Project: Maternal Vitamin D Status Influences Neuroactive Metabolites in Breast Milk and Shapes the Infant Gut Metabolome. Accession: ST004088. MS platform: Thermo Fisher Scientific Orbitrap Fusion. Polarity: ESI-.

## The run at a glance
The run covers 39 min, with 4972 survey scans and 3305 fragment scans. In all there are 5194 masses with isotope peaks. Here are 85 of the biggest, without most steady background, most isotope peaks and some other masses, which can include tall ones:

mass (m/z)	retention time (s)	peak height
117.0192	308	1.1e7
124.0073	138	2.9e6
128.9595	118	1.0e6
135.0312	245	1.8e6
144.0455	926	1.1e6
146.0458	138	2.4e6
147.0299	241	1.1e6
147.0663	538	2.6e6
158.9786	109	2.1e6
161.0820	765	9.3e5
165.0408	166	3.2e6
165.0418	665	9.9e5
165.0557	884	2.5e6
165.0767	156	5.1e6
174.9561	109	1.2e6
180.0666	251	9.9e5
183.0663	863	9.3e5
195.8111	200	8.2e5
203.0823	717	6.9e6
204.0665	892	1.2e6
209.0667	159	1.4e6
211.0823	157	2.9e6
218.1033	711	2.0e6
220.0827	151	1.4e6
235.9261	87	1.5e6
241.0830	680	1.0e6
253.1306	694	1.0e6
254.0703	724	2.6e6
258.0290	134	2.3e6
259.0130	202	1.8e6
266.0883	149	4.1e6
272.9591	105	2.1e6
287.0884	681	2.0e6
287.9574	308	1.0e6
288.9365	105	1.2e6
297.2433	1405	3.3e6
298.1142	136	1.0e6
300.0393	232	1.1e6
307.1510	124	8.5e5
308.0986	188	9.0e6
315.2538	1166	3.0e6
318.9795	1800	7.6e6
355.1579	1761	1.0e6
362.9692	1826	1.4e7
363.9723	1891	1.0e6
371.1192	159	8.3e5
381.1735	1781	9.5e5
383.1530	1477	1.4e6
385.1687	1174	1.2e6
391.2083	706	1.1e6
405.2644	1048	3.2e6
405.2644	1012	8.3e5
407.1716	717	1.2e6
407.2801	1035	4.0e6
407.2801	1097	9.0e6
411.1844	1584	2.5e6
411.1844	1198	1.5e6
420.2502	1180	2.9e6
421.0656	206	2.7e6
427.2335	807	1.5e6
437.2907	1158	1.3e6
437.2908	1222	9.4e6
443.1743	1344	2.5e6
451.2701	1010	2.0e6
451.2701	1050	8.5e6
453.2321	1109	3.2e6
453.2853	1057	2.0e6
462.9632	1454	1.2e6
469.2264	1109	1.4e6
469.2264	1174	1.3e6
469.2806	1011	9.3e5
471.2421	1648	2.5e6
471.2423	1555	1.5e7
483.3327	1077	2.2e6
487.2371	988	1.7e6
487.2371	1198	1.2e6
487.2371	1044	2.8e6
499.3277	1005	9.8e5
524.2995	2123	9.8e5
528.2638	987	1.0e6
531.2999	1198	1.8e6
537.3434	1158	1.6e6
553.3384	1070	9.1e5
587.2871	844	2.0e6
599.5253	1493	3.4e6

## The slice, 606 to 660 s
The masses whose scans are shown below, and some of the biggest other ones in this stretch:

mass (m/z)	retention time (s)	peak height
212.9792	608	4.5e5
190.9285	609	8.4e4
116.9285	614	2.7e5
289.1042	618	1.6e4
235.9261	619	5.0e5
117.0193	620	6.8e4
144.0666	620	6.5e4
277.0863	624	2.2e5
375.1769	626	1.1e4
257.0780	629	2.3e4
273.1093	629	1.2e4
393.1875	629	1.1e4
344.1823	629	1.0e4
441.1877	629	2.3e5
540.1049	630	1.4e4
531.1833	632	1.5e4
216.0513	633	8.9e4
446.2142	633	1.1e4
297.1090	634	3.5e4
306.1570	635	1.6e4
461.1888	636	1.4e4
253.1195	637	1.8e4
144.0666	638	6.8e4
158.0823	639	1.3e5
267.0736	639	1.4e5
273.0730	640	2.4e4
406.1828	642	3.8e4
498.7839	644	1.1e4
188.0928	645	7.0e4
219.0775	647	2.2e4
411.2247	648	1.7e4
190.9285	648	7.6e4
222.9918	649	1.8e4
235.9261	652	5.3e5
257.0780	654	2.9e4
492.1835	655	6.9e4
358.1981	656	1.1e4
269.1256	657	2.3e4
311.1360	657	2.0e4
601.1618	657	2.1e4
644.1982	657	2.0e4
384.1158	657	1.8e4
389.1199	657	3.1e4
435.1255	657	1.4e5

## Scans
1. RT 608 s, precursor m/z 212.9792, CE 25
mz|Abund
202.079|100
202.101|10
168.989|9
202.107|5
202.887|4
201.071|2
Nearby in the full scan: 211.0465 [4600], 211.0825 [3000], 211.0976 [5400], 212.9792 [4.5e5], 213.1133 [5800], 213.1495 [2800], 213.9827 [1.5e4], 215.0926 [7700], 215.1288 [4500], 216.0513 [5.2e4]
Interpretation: The ion is C4F7O2-. Some main peaks are unassigned, so the spectrum may be mixed.

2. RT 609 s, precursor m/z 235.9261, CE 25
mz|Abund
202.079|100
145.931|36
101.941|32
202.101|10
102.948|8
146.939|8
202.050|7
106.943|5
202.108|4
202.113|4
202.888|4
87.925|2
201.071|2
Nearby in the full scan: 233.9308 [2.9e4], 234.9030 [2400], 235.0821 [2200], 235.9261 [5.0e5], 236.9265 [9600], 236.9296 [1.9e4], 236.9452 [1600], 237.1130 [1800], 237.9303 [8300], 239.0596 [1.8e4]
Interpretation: Likely inorganic or metal-containing ion. Estimated probability 0.80.

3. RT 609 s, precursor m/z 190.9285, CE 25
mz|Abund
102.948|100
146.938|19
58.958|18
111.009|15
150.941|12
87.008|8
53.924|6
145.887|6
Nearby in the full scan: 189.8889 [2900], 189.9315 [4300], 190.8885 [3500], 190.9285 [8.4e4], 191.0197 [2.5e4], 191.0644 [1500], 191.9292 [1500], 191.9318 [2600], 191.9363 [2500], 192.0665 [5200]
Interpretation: Likely inorganic or metal-containing ion. Estimated probability 0.80.

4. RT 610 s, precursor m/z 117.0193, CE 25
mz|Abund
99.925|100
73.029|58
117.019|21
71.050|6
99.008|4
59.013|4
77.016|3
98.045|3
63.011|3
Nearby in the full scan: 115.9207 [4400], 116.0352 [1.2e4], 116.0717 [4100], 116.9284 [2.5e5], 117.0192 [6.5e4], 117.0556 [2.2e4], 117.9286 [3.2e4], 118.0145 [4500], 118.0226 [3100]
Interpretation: Neutral losses: CO2 to 73.029. C4H5O4-; most likely C4H6O4 as [M-H]-. No structure assigned. The spectrum may be mixed.

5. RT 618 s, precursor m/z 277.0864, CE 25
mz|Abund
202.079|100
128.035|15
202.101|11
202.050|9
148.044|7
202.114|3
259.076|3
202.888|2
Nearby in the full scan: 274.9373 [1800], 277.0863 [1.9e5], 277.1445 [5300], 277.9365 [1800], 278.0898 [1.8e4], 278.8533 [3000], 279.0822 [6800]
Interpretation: Ranked ion formulas (unconfirmed): C18H13O3- 0.33.

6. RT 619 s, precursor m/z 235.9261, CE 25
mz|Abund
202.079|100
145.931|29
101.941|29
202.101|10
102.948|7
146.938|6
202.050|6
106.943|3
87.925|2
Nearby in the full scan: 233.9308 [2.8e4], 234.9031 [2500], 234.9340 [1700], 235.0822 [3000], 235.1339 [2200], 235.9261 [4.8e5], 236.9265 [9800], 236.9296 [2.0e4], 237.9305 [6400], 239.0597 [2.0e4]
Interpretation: Likely inorganic or metal-containing ion. Estimated probability 0.80.

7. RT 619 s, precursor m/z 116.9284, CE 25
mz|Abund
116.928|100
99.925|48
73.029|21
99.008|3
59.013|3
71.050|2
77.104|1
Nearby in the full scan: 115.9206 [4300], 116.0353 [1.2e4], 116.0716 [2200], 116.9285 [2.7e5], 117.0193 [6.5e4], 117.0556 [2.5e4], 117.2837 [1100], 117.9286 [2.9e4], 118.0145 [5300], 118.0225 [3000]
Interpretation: No confident match or formula.

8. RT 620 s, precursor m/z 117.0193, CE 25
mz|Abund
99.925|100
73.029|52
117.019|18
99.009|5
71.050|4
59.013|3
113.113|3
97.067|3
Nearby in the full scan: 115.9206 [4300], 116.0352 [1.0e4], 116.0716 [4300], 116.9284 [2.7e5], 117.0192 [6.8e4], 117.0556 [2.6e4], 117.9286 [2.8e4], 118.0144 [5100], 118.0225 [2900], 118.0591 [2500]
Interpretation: Neutral losses: CO2 to 73.029. C4H5O4-; most likely C4H6O4 as [M-H]-. No structure assigned. The spectrum may be mixed.

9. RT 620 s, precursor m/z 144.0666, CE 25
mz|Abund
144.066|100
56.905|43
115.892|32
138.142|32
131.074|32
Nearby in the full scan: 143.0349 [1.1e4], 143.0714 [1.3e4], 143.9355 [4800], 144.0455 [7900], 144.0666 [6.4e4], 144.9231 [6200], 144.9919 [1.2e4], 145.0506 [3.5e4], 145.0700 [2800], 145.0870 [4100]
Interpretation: Ion formula probably C6H10NO3-.

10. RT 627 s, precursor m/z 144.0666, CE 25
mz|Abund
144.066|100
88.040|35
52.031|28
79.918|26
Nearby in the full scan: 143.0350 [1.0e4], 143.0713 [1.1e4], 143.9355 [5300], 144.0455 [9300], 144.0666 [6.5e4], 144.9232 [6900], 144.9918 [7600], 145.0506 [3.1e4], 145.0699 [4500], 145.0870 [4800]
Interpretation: C6H10NO3-; most likely C6H11NO3 as [M-H]-. No structure assigned.

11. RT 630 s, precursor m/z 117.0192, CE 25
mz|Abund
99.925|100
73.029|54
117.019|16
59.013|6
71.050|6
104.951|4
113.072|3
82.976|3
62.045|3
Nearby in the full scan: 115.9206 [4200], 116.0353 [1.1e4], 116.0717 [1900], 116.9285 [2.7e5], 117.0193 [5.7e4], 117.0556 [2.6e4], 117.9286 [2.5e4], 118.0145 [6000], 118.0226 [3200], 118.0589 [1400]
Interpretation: Neutral losses: CO2 to 73.029. The ion is C4H5O4-. This scan alone may not settle the call. The spectrum may be mixed.

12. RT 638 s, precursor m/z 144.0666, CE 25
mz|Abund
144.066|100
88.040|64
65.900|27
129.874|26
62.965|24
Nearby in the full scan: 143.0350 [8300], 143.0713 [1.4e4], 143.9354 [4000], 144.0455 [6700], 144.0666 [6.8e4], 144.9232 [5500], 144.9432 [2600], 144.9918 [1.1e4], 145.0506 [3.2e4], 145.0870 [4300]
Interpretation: C6H10NO3-; most likely C6H11NO3 as [M-H]-. No structure assigned.

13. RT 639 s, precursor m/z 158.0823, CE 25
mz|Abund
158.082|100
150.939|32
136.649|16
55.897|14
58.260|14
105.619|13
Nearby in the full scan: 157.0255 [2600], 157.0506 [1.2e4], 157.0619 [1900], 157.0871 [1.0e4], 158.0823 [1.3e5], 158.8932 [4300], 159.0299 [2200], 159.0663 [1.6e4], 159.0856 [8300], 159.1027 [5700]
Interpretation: Ion formula probably C7H12NO3-. This scan alone may not settle the call.

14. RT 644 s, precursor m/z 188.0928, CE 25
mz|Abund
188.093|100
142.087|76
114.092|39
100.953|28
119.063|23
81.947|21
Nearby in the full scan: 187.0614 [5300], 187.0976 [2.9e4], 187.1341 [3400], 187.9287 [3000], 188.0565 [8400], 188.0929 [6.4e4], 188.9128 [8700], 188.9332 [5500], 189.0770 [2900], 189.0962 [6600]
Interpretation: Peaks explained: 142.087 C7H12NO2-, 114.092 C6H12NO-. The ion is C8H14NO4-. Estimated probability 0.99.

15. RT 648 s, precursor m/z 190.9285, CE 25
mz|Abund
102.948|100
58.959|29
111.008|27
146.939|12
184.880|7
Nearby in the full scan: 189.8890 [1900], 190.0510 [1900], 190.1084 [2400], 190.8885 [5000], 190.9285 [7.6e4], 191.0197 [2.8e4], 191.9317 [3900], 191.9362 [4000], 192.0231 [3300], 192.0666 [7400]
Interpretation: Likely inorganic or metal-containing ion. Estimated probability 0.65.

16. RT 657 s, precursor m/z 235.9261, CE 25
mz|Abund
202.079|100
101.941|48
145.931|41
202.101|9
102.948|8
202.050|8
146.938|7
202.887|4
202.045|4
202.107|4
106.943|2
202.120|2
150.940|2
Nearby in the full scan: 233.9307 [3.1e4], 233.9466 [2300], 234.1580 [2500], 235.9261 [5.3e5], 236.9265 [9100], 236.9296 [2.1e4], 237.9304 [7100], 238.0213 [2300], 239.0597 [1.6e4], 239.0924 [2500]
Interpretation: Likely inorganic or metal-containing ion. Estimated probability 0.80.

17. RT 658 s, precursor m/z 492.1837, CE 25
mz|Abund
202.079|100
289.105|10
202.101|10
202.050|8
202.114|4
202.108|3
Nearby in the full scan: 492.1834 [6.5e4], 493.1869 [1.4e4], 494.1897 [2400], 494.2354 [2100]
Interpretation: Ranked ion formulas (unconfirmed): C20H34N3O7S2- 0.24.

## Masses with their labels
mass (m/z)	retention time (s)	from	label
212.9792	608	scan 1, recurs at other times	probably C4F7O2- (the spectrum may be mixed) (perhaps background, or a peak's tail)
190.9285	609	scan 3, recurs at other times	probably an inorganic or metal-containing ion (perhaps background, or a peak's tail)
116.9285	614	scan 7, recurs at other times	unknown (perhaps background, or a peak's tail)
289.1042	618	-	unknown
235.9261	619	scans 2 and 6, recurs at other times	probably an inorganic or metal-containing ion (perhaps background, or a peak's tail)
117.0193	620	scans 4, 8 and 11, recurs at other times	probably C4H6O4 [M-H]- (the spectrum may be mixed) (perhaps background, or a peak's tail)
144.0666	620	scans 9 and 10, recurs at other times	probably C6H11NO3 [M-H]- (perhaps background, or a peak's tail)
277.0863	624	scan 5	unknown
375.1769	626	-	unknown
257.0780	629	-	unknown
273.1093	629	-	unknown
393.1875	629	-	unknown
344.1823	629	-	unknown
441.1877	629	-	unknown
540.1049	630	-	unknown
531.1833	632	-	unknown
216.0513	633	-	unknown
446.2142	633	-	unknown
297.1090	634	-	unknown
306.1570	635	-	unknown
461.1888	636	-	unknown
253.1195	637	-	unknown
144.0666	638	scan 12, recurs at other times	probably C6H11NO3 [M-H]- (perhaps background, or a peak's tail)
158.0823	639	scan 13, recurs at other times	tentatively C7H12NO3- (perhaps background, or a peak's tail)
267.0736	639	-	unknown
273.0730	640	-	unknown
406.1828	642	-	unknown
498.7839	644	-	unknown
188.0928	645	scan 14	C8H14NO4-
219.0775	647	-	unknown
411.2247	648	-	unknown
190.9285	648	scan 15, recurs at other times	probably an inorganic or metal-containing ion (perhaps background, or a peak's tail)
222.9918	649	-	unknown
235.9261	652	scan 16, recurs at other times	probably an inorganic or metal-containing ion (perhaps background, or a peak's tail)
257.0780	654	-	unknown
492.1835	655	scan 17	unknown
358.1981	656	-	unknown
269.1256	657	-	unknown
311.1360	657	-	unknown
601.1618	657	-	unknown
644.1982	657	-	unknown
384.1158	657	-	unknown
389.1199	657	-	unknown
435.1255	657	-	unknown